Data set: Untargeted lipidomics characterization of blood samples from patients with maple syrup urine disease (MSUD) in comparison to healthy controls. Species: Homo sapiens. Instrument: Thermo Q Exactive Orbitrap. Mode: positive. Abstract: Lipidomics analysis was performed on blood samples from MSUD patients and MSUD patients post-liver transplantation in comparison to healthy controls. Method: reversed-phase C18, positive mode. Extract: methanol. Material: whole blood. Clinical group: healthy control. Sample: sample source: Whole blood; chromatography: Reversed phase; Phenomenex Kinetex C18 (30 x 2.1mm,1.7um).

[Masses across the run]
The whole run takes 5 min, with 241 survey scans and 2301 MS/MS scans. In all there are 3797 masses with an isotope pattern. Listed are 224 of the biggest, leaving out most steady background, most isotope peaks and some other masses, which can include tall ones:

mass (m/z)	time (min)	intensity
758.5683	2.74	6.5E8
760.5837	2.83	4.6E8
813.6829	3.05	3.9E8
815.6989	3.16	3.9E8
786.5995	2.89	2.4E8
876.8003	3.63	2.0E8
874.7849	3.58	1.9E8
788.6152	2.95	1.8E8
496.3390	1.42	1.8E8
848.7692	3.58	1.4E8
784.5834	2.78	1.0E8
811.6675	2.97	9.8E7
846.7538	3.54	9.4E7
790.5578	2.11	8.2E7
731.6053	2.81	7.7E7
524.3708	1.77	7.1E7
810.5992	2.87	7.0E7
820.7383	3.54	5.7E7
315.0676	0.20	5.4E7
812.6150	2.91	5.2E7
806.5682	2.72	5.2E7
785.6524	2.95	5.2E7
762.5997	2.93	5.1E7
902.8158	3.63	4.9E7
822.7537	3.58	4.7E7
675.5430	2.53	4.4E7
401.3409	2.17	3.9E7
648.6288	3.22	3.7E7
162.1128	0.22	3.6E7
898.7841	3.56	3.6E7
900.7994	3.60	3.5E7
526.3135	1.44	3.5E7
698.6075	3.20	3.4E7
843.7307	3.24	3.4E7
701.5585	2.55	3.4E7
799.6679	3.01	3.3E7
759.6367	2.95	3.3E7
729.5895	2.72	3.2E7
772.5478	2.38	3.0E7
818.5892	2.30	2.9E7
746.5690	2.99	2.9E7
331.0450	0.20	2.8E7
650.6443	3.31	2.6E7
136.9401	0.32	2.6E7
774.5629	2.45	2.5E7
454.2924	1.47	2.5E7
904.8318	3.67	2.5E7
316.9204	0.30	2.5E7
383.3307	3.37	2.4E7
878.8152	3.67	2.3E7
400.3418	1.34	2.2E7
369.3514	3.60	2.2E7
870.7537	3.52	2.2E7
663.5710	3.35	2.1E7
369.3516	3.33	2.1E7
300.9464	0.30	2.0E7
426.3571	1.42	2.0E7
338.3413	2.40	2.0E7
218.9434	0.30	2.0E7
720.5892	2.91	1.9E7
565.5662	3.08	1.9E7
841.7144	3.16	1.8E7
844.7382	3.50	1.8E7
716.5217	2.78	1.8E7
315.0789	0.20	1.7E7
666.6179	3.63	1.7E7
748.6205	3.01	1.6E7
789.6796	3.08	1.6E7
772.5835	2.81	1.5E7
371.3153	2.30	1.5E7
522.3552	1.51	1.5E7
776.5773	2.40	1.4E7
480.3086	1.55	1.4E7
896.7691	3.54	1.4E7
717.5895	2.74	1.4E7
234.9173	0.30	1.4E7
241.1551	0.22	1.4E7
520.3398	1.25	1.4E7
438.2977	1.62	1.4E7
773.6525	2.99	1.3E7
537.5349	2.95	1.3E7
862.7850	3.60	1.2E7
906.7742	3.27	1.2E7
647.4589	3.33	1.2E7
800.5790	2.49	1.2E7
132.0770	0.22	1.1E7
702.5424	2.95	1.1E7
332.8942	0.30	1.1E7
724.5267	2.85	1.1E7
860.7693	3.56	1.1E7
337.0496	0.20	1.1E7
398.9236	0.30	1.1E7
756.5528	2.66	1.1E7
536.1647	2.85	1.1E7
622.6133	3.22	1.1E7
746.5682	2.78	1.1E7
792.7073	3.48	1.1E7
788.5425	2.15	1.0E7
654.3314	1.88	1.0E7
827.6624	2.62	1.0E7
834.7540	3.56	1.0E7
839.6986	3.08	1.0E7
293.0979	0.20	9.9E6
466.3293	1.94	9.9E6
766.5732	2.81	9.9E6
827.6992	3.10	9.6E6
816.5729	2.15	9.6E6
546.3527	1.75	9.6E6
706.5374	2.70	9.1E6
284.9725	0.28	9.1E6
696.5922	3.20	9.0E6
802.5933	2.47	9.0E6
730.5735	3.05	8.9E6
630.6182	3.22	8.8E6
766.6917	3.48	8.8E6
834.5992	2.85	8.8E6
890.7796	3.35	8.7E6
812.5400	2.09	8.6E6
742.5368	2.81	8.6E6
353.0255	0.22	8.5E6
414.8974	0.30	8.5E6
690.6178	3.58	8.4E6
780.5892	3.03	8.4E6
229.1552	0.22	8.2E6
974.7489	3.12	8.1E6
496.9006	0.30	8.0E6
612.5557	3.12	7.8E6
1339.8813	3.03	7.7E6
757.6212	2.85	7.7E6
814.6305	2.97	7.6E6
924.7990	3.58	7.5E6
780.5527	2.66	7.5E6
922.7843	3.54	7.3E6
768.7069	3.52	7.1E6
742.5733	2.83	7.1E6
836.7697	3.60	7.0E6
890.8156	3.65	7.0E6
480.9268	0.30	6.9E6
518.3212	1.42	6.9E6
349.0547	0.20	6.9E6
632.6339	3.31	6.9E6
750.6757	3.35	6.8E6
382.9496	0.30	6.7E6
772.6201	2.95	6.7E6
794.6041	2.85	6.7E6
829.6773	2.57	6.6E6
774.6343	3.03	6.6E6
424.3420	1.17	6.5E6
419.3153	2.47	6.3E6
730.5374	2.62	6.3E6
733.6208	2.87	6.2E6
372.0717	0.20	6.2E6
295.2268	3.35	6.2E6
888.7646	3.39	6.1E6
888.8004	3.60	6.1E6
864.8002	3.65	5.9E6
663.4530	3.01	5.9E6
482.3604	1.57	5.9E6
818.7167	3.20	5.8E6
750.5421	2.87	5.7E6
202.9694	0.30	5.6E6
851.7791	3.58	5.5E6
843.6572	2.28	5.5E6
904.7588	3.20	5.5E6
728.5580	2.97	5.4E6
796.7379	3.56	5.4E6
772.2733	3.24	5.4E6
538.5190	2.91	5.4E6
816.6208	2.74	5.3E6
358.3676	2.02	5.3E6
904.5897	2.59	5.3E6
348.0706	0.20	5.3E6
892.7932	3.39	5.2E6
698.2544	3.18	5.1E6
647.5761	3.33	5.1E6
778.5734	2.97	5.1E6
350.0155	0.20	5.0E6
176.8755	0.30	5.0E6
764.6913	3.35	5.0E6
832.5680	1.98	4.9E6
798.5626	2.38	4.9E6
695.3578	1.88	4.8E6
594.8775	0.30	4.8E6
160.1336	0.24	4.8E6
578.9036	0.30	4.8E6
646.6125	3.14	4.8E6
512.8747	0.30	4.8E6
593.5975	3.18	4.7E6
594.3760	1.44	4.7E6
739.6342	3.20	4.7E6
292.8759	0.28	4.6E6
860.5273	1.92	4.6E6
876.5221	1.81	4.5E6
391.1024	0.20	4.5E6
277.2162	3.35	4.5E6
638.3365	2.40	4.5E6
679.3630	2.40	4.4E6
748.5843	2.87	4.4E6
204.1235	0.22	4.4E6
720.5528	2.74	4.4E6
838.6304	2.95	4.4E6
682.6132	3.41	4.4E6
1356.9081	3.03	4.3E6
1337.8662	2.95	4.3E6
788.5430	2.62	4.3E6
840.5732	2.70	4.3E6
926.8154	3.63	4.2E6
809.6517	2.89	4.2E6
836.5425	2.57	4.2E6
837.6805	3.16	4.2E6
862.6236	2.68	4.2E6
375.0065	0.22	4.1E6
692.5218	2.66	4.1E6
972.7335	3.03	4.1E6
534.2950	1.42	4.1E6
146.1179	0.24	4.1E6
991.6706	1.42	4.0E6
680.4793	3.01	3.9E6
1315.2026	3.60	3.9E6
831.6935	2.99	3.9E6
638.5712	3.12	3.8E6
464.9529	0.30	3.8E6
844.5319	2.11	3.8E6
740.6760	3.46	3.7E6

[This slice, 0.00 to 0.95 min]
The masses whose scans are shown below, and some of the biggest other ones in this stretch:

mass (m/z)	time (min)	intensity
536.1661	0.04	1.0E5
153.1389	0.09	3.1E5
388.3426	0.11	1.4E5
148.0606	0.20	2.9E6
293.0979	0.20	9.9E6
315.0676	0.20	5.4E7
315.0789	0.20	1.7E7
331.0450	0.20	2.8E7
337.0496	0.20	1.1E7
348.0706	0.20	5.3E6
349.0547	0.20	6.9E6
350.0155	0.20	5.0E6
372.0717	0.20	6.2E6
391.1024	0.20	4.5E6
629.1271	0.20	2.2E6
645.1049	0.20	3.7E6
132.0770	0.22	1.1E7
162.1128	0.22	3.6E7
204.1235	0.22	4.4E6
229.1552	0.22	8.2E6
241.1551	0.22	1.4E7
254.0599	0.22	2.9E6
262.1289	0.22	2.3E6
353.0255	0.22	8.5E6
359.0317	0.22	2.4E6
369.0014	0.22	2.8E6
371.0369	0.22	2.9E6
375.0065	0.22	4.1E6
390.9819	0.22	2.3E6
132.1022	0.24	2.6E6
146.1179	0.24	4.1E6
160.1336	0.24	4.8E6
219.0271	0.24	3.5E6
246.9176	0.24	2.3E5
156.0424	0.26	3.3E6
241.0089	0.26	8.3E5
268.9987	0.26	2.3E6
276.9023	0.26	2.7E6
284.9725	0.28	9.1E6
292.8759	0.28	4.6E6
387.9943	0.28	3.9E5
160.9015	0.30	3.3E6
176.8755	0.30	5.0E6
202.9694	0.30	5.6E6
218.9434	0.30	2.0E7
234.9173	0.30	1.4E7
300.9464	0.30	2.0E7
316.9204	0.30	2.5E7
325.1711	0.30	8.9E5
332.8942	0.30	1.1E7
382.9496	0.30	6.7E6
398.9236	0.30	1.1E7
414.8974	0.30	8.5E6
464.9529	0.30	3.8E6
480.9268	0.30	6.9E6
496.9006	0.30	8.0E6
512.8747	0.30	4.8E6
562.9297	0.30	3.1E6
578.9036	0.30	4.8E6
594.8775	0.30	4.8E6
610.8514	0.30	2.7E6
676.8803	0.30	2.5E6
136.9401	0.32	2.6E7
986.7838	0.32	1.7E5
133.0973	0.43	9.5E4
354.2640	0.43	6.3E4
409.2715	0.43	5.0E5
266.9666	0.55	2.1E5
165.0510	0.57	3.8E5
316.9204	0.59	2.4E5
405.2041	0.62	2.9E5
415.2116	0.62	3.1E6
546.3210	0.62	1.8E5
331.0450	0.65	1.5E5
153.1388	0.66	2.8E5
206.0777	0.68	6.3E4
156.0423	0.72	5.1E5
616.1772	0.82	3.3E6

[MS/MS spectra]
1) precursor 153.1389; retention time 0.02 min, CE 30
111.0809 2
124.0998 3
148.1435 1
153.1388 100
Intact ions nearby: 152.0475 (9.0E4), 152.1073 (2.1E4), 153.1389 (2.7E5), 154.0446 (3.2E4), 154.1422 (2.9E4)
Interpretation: Tentative composition C9H17N2+.

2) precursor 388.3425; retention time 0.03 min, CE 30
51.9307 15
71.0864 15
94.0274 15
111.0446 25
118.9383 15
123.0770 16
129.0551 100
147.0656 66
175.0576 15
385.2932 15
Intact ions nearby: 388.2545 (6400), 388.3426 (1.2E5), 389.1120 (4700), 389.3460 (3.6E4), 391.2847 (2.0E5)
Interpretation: Tentatively Di(2-ethylhexyl) adipate, CCCCC(CC)COC(=O)CCCCC(=O)OCC(CC)CCCC or a related isomer (C22H42O4, [M+NH4]+). Confidence 0.65. Likely class: Fatty Acyls.
Possible structures for C22H42O4 [M+NH4]+ (probability): Di(2-ethylhexyl) adipate, CCCCC(CC)COC(=O)CCCCC(=O)OCC(CC)CCCC 31% | dioctan-2-yl hexanedioate, CCCCCCC(C)OC(=O)CCCCC(=O)OC(C)CCCCCC 4% | Dioctyl adipate, CCCCCCCCOC(=O)CCCCC(=O)OCCCCCCCC 3% | other 62%
Peak assignments: 71.0864 C5H11+ | 111.0446 C6H7O2+ | 129.0551 C6H9O3+ | 147.0656 C6H11O4+

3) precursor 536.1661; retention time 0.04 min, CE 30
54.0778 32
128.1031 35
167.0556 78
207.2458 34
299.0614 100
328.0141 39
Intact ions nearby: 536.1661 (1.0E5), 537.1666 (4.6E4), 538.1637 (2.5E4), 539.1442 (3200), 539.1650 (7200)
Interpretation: Reads as siloxane background ion. This scan alone may not settle the call. Confidence 0.93.

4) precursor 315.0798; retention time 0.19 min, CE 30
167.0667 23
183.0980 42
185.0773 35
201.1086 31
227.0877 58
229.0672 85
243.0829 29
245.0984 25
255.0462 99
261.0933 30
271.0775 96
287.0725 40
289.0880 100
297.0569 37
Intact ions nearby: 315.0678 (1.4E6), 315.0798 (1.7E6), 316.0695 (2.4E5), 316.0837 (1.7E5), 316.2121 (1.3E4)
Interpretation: Ion formula C10H16N2NaO8+; adduct and structure open.

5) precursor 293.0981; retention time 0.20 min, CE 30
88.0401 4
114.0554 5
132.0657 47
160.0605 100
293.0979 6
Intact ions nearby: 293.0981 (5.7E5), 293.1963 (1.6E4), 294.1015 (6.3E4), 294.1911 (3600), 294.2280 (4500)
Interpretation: Putatively EDTA (C10H16N2O8, [M+H]+): O=C(O)CN(CCN(CC(=O)O)CC(=O)O)CC(=O)O No standard was run, so an isomer is possible.
Peak assignments: 88.0401 C3H6NO2+ | 114.0554 C5H8NO2+ loss of C5H9NO6 | 132.0657 C5H10NO3+ loss of C5H7NO5 | 160.0605 C6H10NO4+ (piece *CCN(CC(=O)O)CC(=O)O) | 293.0979 precursor

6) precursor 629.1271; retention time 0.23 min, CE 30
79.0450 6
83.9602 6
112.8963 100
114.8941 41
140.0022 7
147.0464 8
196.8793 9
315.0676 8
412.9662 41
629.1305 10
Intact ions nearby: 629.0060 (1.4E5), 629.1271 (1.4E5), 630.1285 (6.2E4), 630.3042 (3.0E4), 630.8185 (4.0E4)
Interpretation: Reads as inorganic or metal-containing ion. Confidence 0.65.

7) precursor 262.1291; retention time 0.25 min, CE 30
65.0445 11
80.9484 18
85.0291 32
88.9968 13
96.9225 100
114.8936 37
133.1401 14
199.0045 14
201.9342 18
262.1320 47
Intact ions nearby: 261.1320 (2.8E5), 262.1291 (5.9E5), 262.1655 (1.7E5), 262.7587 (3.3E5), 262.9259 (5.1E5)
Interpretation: Ion formula C11H20NO6+; adduct and structure open. This scan alone may not settle the call. Some main peaks are unassigned, so the spectrum may be mixed.

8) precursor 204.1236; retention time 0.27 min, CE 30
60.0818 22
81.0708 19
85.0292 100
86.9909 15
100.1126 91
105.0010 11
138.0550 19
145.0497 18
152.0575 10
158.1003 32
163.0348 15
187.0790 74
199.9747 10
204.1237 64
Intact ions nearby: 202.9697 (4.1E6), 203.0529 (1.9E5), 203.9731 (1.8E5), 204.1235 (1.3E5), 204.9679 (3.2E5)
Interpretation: Tentative composition C9H18NO4+. Confidence 0.70. The spectrum may be mixed.
Possible structures for C9H18NO4 [M]+ (probability): Acetylcarnitine, CC(=O)OC(CC(=O)O)C[N+](C)(C)C 33% | other 67%
Peak assignments: 60.0818 C3H10N+ loss of C6H8O4 | 81.0708 C6H9+ loss of C3H9NO4 | 85.0292 C4H5O2+ loss of C5H13NO2 | 100.1126 C6H14N+ loss of C3H4O4 | 138.0550 C7H8NO2+ | 145.0497 C6H9O4+ loss of C3H9N | 204.1237 precursor

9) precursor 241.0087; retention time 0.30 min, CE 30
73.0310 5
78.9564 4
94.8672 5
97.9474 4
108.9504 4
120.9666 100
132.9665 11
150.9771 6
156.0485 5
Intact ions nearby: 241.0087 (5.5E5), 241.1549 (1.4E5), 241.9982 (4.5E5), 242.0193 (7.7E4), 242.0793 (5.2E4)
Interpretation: Reads as inorganic or metal-containing ion. Confidence 0.80.

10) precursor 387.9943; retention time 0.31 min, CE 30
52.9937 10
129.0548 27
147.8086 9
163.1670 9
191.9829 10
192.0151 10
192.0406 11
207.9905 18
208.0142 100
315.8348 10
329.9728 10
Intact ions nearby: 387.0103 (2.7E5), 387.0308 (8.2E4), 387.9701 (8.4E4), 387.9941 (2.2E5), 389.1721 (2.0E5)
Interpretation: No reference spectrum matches. Candidate ion formulas, none certain: C8H12N3O11P2+, score 0.22.

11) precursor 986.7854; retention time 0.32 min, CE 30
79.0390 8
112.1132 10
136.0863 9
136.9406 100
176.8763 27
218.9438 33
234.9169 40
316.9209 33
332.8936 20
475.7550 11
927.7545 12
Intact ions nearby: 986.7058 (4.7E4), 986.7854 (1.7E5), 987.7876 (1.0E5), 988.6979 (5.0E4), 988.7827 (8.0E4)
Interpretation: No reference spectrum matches. No formula scored well. Low-mass fragments fit 112.1132 C7H14N+, 79.0390 C2H7O3+.

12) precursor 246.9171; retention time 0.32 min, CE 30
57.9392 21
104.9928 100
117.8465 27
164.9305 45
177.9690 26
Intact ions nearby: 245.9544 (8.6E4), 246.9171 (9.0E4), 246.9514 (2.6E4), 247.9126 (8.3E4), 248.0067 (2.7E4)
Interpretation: Reads as inorganic or metal-containing ion. Confidence 0.65.

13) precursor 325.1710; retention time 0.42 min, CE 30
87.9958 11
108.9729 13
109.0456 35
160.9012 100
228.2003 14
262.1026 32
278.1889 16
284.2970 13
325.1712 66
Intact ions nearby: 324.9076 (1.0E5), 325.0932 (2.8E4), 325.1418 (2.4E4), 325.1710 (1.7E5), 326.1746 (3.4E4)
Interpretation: Tentative composition C20H22FN2O+. Some main peaks are unassigned, so the spectrum may be mixed. The spectrum may be mixed.

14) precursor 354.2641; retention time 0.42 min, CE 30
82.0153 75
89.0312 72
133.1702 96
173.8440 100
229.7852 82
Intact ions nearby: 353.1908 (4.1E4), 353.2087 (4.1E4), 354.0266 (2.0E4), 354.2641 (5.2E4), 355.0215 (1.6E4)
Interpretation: Tentative composition C20H36NO4+. Some main peaks are unassigned, so the spectrum may be mixed.

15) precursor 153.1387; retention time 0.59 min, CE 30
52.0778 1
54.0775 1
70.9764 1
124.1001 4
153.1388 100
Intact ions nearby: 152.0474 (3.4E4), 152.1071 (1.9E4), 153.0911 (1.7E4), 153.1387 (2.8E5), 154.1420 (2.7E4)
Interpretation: Ion formula C9H17N2+; adduct and structure open.

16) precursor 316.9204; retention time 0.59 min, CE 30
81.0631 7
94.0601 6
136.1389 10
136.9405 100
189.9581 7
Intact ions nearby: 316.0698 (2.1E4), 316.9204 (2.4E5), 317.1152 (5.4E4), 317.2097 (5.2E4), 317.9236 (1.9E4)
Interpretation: Reads as inorganic or metal-containing ion. Confidence 0.65.

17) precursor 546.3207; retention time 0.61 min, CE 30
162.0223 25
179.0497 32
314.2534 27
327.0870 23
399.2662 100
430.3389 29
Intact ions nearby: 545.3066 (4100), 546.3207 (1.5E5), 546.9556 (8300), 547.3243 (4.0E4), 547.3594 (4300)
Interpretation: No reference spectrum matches. Candidate ion formulas, none certain: C26H48N3O7S+, score 0.11.

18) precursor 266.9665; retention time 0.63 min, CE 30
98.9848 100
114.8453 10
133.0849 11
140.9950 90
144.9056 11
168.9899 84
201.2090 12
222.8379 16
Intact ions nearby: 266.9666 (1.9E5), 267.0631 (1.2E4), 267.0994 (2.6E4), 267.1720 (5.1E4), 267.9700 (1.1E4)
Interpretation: [M+H]+ of C3H8O10P2; best candidate, uncertain: 2,3-Bisphosphoglyceric acid, O=C(O)C(COP(=O)(O)O)OP(=O)(O)O. Confidence 0.64. Likely class: Organic phosphonic acids and derivatives.
Possible structures for C3H8O10P2 [M+H]+ (probability): 2,3-Bisphosphoglyceric acid, O=C(O)C(COP(=O)(O)O)OP(=O)(O)O 64% | 1,3-Bisphosphoglyceric acid, O=C(OP(=O)(O)O)C(O)COP(=O)(O)O 9% | (1,2-dihydroxy-3-oxo-3-phosphonooxypropyl)phosphonic acid, O=C(OP(=O)(O)O)C(O)C(O)P(=O)(O)O 3% | other 24%
Peak assignments: 98.9848 H4O4P+ loss of C3H5O6P | 140.9950 C2H6O5P+ loss of CH3O5P | 168.9899 C3H6O6P+ loss of H3PO4

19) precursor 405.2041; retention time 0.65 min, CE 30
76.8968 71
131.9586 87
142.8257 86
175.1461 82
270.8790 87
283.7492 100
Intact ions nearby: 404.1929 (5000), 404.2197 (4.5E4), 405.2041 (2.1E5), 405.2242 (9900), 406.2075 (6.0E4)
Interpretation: Tentative composition C21H34KO5+. Another ion of the same compound would help confirm this. Some main peaks are unassigned, so the spectrum may be mixed.

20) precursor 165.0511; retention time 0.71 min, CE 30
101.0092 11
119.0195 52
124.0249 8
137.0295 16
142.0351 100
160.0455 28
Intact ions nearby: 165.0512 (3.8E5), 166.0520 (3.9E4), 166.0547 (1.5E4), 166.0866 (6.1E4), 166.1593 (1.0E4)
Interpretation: Likely magnesium adduct ion: MgC6H9N2O2+. Confidence 0.94.

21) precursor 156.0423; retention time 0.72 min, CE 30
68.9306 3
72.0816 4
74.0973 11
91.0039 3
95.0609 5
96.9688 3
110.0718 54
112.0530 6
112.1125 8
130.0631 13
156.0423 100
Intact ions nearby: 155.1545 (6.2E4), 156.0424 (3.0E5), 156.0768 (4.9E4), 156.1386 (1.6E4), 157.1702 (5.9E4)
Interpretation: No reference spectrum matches. No formula scored well. Precursor loses CO2 to 112.0530. Low-mass fragments fit 72.0816 C4H10N+.

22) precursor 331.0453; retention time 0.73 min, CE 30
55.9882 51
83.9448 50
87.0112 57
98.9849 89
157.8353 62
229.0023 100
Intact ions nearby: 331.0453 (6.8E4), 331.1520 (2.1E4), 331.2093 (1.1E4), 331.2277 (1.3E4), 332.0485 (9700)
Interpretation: Reads as inorganic or metal-containing ion. Confidence 0.65.

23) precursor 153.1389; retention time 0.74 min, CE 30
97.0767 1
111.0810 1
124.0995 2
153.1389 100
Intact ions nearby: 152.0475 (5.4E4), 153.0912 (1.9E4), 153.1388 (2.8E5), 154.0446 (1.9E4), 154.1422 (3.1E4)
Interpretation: Tentative composition C9H17N2+. Confidence 0.82.
Peak assignments: 97.0767 C5H9N2+ loss of C4H8 | 153.1389 precursor

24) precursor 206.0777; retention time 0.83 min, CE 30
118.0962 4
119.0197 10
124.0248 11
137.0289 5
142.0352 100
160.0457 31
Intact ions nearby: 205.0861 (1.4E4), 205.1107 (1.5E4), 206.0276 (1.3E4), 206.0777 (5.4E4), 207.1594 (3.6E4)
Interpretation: Likely magnesium adduct ion: MgC8H12N3O2+. Confidence 0.63.

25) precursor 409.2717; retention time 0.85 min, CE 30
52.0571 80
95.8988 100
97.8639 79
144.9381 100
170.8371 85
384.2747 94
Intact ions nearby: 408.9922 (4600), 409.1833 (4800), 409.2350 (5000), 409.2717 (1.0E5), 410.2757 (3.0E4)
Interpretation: Ion formula C22H42KO4+; adduct and structure open. Another ion of the same compound would help confirm this. Some main peaks are unassigned, so the spectrum may be mixed.

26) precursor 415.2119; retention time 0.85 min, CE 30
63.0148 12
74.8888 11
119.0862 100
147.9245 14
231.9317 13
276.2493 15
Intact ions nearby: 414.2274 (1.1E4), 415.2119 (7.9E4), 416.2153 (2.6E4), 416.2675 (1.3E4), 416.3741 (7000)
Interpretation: Tentative composition C24H31O6+. Confidence 0.60.
Possible structures for C24H32O7 [M+H-H2O]+ (probability): Schizandrin, COc1cc2c(c(OC)c1OC)-c1c(cc(OC)c(OC)c1OC)CC(C)(O)C(C)C2 47% | other 53%
Peak assignments: 119.0862 C9H11+

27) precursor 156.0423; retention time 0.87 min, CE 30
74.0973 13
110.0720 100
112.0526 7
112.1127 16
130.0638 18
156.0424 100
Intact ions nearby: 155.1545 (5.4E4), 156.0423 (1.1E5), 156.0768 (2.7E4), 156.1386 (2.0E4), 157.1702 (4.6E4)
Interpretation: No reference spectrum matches. No formula scored well.

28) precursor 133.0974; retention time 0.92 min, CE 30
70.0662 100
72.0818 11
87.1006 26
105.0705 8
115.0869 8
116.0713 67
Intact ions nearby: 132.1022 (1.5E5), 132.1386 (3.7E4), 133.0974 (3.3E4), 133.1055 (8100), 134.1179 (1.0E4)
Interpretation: Likely formula C5H12N2O2 ([M+H]+, ion C5H13N2O2+). Confidence 0.85.
Peak assignments: 70.0662 C4H8N+ loss of CH5NO2 | 72.0818 C4H10N+ loss of CH3NO2 | 115.0869 C5H11N2O+ loss of H2O | 116.0713 C5H10NO2+ loss of NH3

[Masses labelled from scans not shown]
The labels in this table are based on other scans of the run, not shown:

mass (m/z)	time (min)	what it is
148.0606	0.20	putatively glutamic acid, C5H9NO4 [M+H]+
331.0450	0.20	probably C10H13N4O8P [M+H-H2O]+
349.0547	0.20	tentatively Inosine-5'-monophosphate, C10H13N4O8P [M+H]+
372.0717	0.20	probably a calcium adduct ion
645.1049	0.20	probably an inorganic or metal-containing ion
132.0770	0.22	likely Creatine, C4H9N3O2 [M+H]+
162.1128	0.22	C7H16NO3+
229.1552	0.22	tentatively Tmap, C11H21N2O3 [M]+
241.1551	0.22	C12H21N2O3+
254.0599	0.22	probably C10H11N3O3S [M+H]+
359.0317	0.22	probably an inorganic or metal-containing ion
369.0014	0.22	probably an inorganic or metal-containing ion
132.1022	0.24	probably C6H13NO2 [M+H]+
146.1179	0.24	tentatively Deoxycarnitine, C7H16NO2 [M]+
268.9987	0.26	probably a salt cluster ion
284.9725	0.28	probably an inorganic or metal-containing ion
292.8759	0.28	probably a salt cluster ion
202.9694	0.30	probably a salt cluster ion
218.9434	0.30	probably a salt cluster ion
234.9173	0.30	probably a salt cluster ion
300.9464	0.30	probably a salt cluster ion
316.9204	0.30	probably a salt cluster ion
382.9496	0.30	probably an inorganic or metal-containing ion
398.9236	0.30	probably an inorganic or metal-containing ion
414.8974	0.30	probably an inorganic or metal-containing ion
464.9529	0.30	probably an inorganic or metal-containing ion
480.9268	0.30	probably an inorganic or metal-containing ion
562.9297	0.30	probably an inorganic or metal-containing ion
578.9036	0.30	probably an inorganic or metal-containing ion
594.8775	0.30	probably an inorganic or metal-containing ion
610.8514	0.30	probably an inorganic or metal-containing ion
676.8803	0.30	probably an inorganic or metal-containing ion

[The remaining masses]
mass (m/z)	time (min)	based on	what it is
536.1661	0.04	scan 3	probably a siloxane background ion
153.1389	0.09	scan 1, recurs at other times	tentatively C9H17N2+ (perhaps background, or a peak's tail)
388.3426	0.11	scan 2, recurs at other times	tentatively Di(2-ethylhexyl) adipate or an isomer, C22H42O4 [M+NH4]+, usually a lab contaminant (perhaps background, or a peak's tail)
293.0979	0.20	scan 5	putatively EDTA, C10H16N2O8 [M+H]+, usually a lab contaminant
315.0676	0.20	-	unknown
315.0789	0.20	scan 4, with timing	probably [M+Na]+ of the molecule that gives 293.0979 (putatively EDTA), usually a lab contaminant
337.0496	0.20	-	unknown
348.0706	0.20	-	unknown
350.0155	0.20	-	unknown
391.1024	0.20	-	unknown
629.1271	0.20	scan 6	probably an inorganic or metal-containing ion
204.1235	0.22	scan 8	tentatively C9H18NO4+ (the spectrum may be mixed)
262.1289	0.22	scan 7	probably C11H20NO6+ (the spectrum may be mixed)
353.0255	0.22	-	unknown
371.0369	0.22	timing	probably [M+Na]+ of the molecule that gives 349.0547 (tentatively Inosine-5'-monophosphate)
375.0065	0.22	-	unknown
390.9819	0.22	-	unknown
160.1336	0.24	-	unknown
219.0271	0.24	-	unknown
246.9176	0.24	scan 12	probably an inorganic or metal-containing ion
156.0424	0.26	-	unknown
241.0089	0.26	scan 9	probably an inorganic or metal-containing ion
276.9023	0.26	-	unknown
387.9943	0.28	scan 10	unknown
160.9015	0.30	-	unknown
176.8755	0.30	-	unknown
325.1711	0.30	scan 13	tentatively C20H22FN2O+ (the spectrum may be mixed)
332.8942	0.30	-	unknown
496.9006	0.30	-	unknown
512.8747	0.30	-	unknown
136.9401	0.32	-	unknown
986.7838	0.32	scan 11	unknown
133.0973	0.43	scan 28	probably C5H12N2O2 [M+H]+
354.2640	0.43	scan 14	tentatively C20H36NO4+ (the spectrum may be mixed)
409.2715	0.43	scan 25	probably C22H42KO4+ (the spectrum may be mixed)
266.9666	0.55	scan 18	tentatively 2,3-Bisphosphoglyceric acid, C3H8O10P2 [M+H]+
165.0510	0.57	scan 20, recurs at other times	probably a magnesium adduct ion (perhaps background, or a peak's tail)
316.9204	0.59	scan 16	probably an inorganic or metal-containing ion
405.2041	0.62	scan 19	tentatively C21H34KO5+ (the spectrum may be mixed)
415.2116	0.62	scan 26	tentatively C24H31O6+
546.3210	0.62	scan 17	unknown
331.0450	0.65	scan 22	probably an inorganic or metal-containing ion
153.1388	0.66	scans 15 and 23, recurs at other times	probably C9H17N2+ (perhaps background, or a peak's tail)
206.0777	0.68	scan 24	probably a magnesium adduct ion
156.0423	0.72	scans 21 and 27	unknown
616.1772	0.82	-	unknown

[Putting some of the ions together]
- At 0.20 min, 2 masses probably come from one molecule, putatively EDTA (C10H16N2O8), usually a lab contaminant: 293.0979 [M+H]+ and 315.0789 [M+Na]+.
- At 0.20 min, 2 masses probably come from one molecule, tentatively Inosine-5'-monophosphate (C10H13N4O8P): 349.0547 [M+H]+ and 371.0369 [M+Na]+.